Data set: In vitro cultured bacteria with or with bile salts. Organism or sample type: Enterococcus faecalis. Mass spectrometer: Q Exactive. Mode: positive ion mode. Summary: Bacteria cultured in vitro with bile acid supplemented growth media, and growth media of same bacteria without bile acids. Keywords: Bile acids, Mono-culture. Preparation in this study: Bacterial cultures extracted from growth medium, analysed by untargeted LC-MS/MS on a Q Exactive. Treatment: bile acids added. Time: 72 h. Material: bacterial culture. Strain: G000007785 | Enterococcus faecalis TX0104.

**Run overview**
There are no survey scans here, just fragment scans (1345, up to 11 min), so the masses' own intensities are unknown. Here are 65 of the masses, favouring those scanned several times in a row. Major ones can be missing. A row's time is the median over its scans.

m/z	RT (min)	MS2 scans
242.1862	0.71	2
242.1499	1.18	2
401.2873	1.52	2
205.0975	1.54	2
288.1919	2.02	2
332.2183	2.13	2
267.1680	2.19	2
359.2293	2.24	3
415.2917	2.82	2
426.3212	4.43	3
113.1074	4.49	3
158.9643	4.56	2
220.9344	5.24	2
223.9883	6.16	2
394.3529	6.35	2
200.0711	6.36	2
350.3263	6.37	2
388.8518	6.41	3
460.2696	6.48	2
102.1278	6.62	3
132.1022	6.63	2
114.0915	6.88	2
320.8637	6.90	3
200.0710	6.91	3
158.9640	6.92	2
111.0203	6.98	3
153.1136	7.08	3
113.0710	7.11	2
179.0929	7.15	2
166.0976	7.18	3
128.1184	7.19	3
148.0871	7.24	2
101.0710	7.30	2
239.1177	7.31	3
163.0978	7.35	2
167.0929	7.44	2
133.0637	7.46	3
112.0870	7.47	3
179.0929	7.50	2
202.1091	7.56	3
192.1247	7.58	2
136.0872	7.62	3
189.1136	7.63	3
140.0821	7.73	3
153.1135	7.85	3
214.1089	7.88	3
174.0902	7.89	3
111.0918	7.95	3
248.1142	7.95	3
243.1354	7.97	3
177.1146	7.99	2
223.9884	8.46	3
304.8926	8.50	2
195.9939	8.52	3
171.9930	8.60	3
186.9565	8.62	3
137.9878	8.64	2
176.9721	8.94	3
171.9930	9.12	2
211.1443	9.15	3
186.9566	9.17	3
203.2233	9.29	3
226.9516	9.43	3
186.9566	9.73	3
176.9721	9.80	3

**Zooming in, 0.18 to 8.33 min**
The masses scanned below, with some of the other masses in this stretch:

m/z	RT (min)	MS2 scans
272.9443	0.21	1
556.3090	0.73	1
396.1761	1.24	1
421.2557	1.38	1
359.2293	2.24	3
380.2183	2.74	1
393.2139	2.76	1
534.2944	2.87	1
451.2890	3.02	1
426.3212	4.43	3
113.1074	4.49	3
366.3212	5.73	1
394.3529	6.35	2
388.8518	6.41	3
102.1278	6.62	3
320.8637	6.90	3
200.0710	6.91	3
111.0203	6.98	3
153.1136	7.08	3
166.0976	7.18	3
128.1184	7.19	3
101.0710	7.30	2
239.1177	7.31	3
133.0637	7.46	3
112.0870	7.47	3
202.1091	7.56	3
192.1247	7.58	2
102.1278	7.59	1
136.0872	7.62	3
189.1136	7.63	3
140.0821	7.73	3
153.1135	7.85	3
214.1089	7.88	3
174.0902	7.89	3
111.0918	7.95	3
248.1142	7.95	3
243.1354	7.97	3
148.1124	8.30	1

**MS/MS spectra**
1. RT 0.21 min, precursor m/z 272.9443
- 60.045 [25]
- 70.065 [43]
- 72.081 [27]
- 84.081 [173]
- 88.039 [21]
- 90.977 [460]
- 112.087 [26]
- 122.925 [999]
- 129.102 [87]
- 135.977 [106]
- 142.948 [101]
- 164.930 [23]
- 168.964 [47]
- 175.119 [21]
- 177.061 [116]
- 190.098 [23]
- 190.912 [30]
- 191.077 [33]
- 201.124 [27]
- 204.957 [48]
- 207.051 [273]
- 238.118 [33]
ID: Reads as inorganic or metal-containing ion. A better scan would help confirm this. Estimated probability 0.78.

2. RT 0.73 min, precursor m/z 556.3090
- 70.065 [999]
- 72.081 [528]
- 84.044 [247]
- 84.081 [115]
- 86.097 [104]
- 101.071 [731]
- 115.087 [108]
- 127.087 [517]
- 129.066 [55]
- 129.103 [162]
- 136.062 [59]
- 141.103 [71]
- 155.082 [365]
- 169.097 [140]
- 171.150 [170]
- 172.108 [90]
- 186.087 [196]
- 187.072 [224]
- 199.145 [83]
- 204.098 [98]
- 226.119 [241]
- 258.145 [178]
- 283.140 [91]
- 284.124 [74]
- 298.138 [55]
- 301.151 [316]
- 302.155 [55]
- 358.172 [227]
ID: Likely formula C24H41N7O8 ([M+H]+, ion C24H42N7O8+). Estimated probability 0.99.
Fragment ions: 358.172 = C14H24N5O6+ | 301.151 = C12H21N4O5+ | 284.124 = C12H18N3O5+ | 283.140 = C12H19N4O4+ | 258.145 = C11H20N3O4+ | 226.119 = C10H16N3O3+ | 204.098 = C7H14N3O4+ | 199.145 = C10H19N2O2+ | 187.072 = C7H11N2O4+ | 186.087 = C7H12N3O3+ | 172.108 = C7H14N3O2+ | 171.150 = C9H19N2O+ | 169.097 = C8H13N2O2+ | 155.082 = C7H11N2O2+ | 141.103 = C7H13N2O+ | 136.062 = C5H6N5+ | 129.103 = C6H13N2O+ | 129.066 = C5H9N2O2+ | 127.087 = C6H11N2O+ | 115.087 = C5H11N2O+ | 101.071 = C4H9N2O+ | 86.097 = C5H12N+ | 84.081 = C5H10N+ | 84.044 = C4H6NO+ | 72.081 = C4H10N+ | 70.065 = C4H8N+

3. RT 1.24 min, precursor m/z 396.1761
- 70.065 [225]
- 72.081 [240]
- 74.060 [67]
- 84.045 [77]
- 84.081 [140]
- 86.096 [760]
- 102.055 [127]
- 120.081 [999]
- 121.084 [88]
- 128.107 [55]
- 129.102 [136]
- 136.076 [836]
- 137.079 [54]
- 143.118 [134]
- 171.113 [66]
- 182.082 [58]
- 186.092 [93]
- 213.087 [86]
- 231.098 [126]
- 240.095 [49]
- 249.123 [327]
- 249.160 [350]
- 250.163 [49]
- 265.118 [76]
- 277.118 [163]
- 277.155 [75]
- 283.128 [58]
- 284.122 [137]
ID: Likely formula C18H25N3O7 ([M+H]+, ion C18H26N3O7+). Estimated probability 0.96.
Fragment ions: 283.128 = C13H19N2O5+ | 277.155 = C15H21N2O3+ | 277.118 = C14H17N2O4+ | 265.118 = C13H17N2O4+ | 249.160 = C14H21N2O2+ | 249.123 = C13H17N2O3+ | 231.098 = C9H15N2O5+ | 213.087 = C9H13N2O4+ | 186.092 = C12H12NO+ | 182.082 = C9H12NO3+ | 171.113 = C8H15N2O2+ | 143.118 = C7H15N2O+ | 136.076 = C8H10NO+ | 129.102 = C6H13N2O+ | 128.107 = C7H14NO+ | 120.081 = C8H10N+ | 102.055 = C4H8NO2+ | 86.096 = C5H12N+ | 84.081 = C5H10N+ | 84.045 = C4H6NO+ | 74.060 = C3H8NO+ | 72.081 = C4H10N+ | 70.065 = C4H8N+
Possible structures for C18H25N3O7 [M+H]+ (probability): 49% Val-Asp-Tyr, CC(C)C(N)C(=O)NC(CC(=O)O)C(=O)NC(Cc1ccc(O)cc1)C(=O)O | 51% none of these

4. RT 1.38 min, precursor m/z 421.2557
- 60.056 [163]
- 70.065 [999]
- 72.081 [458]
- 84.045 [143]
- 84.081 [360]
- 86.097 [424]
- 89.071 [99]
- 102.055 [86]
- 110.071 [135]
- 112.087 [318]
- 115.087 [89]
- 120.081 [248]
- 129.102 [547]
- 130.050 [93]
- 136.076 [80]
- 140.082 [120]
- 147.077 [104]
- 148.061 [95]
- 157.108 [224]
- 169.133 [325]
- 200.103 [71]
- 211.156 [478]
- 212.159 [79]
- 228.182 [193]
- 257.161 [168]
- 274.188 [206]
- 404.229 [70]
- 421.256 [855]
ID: Likely formula C20H32N6O4 ([M+H]+, ion C20H33N6O4+). Estimated probability 0.98.
Fragment ions: 421.256 = C20H33N6O4+ precursor | 404.229 = C20H30N5O4+ loss of NH3 | 274.188 = C11H24N5O3+ | 257.161 = C11H21N4O3+ | 228.182 = C10H22N5O+ | 211.156 = C10H19N4O+ | 200.103 = C8H14N3O3+ | 169.133 = C9H17N2O+ | 157.108 = C6H13N4O+ | 148.061 = C5H10NO4+ | 147.077 = C5H11N2O3+ | 140.082 = C6H10N3O+ | 136.076 = C8H10NO+ | 130.050 = C5H8NO3+ | 129.102 = C6H13N2O+ | 120.081 = C8H10N+ | 115.087 = C5H11N2O+ | 112.087 = C5H10N3+ | 110.071 = C5H8N3+ | 102.055 = C4H8NO2+ | 89.071 = C3H9N2O+ | 86.097 = C5H12N+ | 84.081 = C5H10N+ | 84.045 = C4H6NO+ | 72.081 = C4H10N+ | 70.065 = C4H8N+
Possible structures for C20H32N6O4 [M+H]+ (probability): 49% Arg-Val-Phe, CC(C)C(NC(=O)C(N)CCCN=C(N)N)C(=O)NC(Cc1ccccc1)C(=O)O | 51% none of these

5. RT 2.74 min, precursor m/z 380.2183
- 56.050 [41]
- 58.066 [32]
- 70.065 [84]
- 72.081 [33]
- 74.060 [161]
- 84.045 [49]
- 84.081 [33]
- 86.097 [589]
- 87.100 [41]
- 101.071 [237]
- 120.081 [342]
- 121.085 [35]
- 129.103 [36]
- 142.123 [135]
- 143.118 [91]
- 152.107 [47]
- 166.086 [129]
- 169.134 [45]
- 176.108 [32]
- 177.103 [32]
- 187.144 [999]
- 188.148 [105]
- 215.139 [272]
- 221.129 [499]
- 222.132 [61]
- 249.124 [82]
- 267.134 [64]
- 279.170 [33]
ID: Likely formula C19H29N3O5 ([M+H]+, ion C19H30N3O5+). Estimated probability 0.96. Class: Polypeptides.
Fragment ions: 267.134 = C13H19N2O4+ | 249.124 = C13H17N2O3+ | 221.129 = C12H17N2O2+ | 215.139 = C10H19N2O3+ | 187.144 = C9H19N2O2+ | 169.134 = C9H17N2O+ | 166.086 = C9H12NO2+ | 152.107 = C9H14NO+ | 143.118 = C7H15N2O+ | 142.123 = C8H16NO+ | 120.081 = C8H10N+ | 101.071 = C4H9N2O+ | 86.097 = C5H12N+ | 84.045 = C4H6NO+ | 74.060 = C3H8NO+ | 70.065 = C4H8N+ | 56.050 = C3H6N+
Possible structures for C19H29N3O5 [M+H]+ (probability): 44% Thr-Ile-Phe, CCC(C)C(NC(=O)C(N)C(C)O)C(=O)NC(Cc1ccccc1)C(=O)O | 7% Thr-Leu-Phe, CC(C)CC(NC(=O)C(N)C(C)O)C(=O)NC(Cc1ccccc1)C(=O)O | 49% none of these

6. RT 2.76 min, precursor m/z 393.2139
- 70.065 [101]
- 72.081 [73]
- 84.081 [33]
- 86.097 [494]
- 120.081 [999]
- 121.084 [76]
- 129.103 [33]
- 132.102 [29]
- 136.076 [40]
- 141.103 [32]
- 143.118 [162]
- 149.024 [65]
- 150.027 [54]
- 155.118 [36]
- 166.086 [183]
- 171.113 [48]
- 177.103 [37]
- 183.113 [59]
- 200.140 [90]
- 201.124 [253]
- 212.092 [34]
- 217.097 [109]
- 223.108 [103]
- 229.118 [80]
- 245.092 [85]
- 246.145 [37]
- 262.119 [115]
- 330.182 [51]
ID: Likely formula C19H28N4O5 ([M+H]+, ion C19H29N4O5+). Estimated probability 0.97. Class: Polypeptides.
Fragment ions: 330.182 = C18H24N3O3+ loss of CH5NO2 | 262.119 = C13H16N3O3+ | 245.092 = C13H13N2O3+ | 229.118 = C10H17N2O4+ | 223.108 = C11H15N2O3+ | 217.097 = C12H13N2O2+ | 201.124 = C9H17N2O3+ | 200.140 = C9H18N3O2+ | 183.113 = C9H15N2O2+ | 171.113 = C8H15N2O2+ | 166.086 = C9H12NO2+ | 149.024 = C8H5O3+ | 143.118 = C7H15N2O+ | 136.076 = C8H10NO+ | 120.081 = C8H10N+ | 86.097 = C5H12N+ | 72.081 = C4H10N+ | 70.065 = C4H8N+

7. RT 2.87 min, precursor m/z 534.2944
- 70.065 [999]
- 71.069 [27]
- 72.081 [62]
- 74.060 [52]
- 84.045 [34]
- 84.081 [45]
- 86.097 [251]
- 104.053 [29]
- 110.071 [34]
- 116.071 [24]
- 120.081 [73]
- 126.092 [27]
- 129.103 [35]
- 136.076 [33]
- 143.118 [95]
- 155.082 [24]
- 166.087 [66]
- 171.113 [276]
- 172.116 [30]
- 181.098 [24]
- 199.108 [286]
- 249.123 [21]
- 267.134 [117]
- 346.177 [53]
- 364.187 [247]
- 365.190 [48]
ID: Likely formula C26H39N5O7 ([M+H]+, ion C26H40N5O7+). Estimated probability 0.98.
Fragment ions: 364.187 = C18H26N3O5+ | 346.177 = C18H24N3O4+ | 267.134 = C13H19N2O4+ | 199.108 = C9H15N2O3+ | 171.113 = C8H15N2O2+ | 166.087 = C9H12NO2+ | 143.118 = C7H15N2O+ | 120.081 = C8H10N+ | 86.097 = C5H12N+ | 84.081 = C5H10N+ | 74.060 = C3H8NO+ | 72.081 = C4H10N+ | 70.065 = C4H8N+

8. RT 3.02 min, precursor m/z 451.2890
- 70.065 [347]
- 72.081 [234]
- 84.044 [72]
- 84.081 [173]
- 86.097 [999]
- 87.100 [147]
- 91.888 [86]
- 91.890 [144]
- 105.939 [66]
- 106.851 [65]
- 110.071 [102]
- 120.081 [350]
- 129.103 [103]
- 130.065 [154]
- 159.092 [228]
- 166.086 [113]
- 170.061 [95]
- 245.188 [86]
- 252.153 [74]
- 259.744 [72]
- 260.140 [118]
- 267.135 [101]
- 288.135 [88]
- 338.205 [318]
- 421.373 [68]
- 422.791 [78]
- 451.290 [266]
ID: Likely formula C21H40N4O5 ([M+Na]+, ion C21H40N4NaO5+). Another ion of the same compound would help confirm this. Estimated probability 0.92.
Fragment ions: 451.290 = C21H40N4NaO5+ precursor | 338.205 = C15H29N3NaO4+ | 245.188 = C15H26NaO+ | 170.061 = C11H8NO+ | 166.086 = C9H12NO2+ | 159.092 = C10H11N2+ | 130.065 = C9H8N+ | 129.103 = C6H13N2O+ | 120.081 = C8H10N+ | 110.071 = C5H8N3+ | 86.097 = C5H12N+ | 84.081 = C5H10N+ | 84.044 = C4H6NO+ | 72.081 = C4H10N+ | 70.065 = C4H8N+

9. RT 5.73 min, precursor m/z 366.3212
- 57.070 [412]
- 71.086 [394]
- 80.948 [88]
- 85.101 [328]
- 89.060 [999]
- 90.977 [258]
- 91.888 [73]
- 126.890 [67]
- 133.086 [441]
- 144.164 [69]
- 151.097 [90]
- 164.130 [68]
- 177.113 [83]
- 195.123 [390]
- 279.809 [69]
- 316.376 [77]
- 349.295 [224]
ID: Likely formula C19H40O5 ([M+NH4]+, ion C19H44NO5+). Estimated probability 0.94.
Fragment ions: 349.295 = C19H41O5+ loss of NH3 | 195.123 = C8H19O5+ | 151.097 = C6H15O4+ | 85.101 = C6H13+ | 71.086 = C5H11+ | 57.070 = C4H9+
Possible structures for C19H40O5 [M+NH4]+ (probability): 49% 2-[2-[2-(2-undecoxyethoxy)ethoxy]ethoxy]ethanol, CCCCCCCCCCCOCCOCCOCCOCCO | 51% none of these

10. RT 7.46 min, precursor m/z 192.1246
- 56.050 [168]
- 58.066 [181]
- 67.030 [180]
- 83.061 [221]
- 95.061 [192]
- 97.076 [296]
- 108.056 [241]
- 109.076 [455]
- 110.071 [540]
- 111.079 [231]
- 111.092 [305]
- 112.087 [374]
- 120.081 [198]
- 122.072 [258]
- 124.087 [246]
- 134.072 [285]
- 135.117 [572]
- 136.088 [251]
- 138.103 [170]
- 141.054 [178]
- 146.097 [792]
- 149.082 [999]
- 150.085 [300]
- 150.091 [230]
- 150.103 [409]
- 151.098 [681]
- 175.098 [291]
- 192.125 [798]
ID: Tentative composition C9H14N5+. Estimated probability 0.59.
Fragment ions: 192.125 = C9H14N5+ precursor | 175.098 = C9H11N4+ loss of NH3 | 151.098 = C7H11N4+ loss of C2H3N | 150.103 = C8H12N3+ loss of CH2N2 | 150.091 = C7H10N4+• | 149.082 = C7H9N4+ loss of C2H5N | 138.103 = C7H12N3+ loss of C2H2N2 | 136.088 = C7H10N3+ loss of C2H4N2 | 134.072 = C7H8N3+ loss of C2H6N2 | 124.087 = C6H10N3+ loss of C3H4N2 | 122.072 = C6H8N3+ loss of C3H6N2 | 112.087 = C5H10N3+ loss of C4H4N2 | 111.092 = C6H11N2+ loss of C3H3N3 | 110.071 = C5H8N3+ loss of C4H6N2 | 109.076 = C6H9N2+ loss of C3H5N3 | 108.056 = C5H6N3+ loss of C4H8N2 | 97.076 = C5H9N2+ loss of C4H5N3 | 95.061 = C5H7N2+ loss of C4H7N3 | 83.061 = C4H7N2+ | 67.030 = C3H3N2+ | 58.066 = C3H8N+ | 56.050 = C3H6N+

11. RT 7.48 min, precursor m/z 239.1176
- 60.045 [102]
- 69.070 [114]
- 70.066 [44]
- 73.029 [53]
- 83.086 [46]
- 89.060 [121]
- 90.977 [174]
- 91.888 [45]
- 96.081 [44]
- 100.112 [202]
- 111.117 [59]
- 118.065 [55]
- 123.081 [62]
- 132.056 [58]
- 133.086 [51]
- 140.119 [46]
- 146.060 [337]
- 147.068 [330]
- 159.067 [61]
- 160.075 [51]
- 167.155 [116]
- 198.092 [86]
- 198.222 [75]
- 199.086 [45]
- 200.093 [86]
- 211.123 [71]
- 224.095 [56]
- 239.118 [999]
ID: Tentative composition C15H15N2O+. A better scan would help confirm this.

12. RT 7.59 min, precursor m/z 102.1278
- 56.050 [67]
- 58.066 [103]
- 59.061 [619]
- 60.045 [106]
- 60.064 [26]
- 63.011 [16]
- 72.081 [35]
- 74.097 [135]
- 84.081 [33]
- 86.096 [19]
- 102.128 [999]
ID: Composition C6H16N+; not identified further.

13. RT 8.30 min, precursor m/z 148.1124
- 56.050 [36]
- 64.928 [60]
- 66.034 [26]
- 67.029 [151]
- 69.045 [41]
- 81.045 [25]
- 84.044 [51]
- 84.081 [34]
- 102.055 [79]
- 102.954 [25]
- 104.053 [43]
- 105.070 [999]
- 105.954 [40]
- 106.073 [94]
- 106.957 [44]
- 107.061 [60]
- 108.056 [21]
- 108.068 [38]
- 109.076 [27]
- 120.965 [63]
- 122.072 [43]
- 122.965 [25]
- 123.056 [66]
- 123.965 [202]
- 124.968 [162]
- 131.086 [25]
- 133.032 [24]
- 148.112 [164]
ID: Composition C10H14N+; not identified further. Estimated probability 0.94.
Fragment ions: 148.112 = C10H14N+ precursor | 105.070 = C8H9+ loss of C2H5N

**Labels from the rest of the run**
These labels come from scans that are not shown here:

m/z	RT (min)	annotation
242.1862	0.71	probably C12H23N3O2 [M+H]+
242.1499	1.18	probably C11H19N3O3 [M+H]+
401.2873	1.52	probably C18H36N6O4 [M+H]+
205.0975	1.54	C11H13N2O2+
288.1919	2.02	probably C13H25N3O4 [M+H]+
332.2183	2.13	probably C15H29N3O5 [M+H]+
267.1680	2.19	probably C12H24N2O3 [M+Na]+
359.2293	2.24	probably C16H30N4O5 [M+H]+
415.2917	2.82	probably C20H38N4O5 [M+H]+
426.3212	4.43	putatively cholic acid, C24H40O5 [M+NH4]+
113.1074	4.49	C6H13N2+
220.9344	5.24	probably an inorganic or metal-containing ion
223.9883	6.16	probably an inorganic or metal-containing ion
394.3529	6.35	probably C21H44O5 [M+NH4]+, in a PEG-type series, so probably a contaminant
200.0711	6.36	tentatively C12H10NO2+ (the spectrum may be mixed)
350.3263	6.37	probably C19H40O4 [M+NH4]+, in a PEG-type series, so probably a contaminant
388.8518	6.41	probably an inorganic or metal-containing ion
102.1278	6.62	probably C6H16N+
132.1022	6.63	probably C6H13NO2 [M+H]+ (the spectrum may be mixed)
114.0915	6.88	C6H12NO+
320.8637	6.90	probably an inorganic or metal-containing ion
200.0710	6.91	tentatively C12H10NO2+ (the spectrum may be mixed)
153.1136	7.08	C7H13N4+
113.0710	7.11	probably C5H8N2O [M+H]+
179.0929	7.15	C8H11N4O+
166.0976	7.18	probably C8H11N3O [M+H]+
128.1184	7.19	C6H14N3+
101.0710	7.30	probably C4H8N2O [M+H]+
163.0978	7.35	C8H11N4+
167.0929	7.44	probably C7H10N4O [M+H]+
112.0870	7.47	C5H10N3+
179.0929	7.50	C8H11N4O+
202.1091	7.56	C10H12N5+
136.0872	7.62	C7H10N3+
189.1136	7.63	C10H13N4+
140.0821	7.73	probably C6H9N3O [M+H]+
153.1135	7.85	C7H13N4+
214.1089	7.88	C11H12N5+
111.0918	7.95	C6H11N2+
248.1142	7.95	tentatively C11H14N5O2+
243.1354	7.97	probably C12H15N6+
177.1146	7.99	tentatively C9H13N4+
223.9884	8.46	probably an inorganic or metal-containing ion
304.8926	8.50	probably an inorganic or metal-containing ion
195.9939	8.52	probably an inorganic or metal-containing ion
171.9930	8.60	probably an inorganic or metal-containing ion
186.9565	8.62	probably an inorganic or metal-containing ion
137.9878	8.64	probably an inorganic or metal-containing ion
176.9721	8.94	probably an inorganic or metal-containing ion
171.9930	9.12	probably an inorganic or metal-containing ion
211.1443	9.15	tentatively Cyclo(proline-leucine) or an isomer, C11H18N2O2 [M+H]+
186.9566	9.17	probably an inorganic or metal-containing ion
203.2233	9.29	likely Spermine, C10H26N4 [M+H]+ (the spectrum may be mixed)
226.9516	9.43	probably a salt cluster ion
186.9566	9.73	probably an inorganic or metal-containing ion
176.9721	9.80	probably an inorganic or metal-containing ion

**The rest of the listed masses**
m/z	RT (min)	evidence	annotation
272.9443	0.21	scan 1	probably an inorganic or metal-containing ion
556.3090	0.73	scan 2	probably C24H41N7O8 [M+H]+
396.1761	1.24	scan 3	probably C18H25N3O7 [M+H]+
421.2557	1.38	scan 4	probably C20H32N6O4 [M+H]+
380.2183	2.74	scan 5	probably C19H29N3O5 [M+H]+
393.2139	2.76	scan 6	probably C19H28N4O5 [M+H]+
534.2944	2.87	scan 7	probably C26H39N5O7 [M+H]+
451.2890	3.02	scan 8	probably C21H40N4O5 [M+Na]+
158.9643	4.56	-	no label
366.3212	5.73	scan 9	probably C19H40O5 [M+NH4]+
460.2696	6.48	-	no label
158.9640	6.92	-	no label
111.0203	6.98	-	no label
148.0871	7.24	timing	probably [M+H-H2O]+ of the molecule that gives 166.0976 (C8H11N3O)
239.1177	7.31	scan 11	tentatively C15H15N2O+
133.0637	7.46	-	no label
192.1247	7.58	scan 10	tentatively C9H14N5+
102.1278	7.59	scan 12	probably C6H16N+
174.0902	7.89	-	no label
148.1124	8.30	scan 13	C10H14N+

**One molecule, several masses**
- At 7.18 min, 2 masses probably come from one molecule, C8H11N3O: 166.0976 [M+H]+ and 148.0871 [M+H-H2O]+.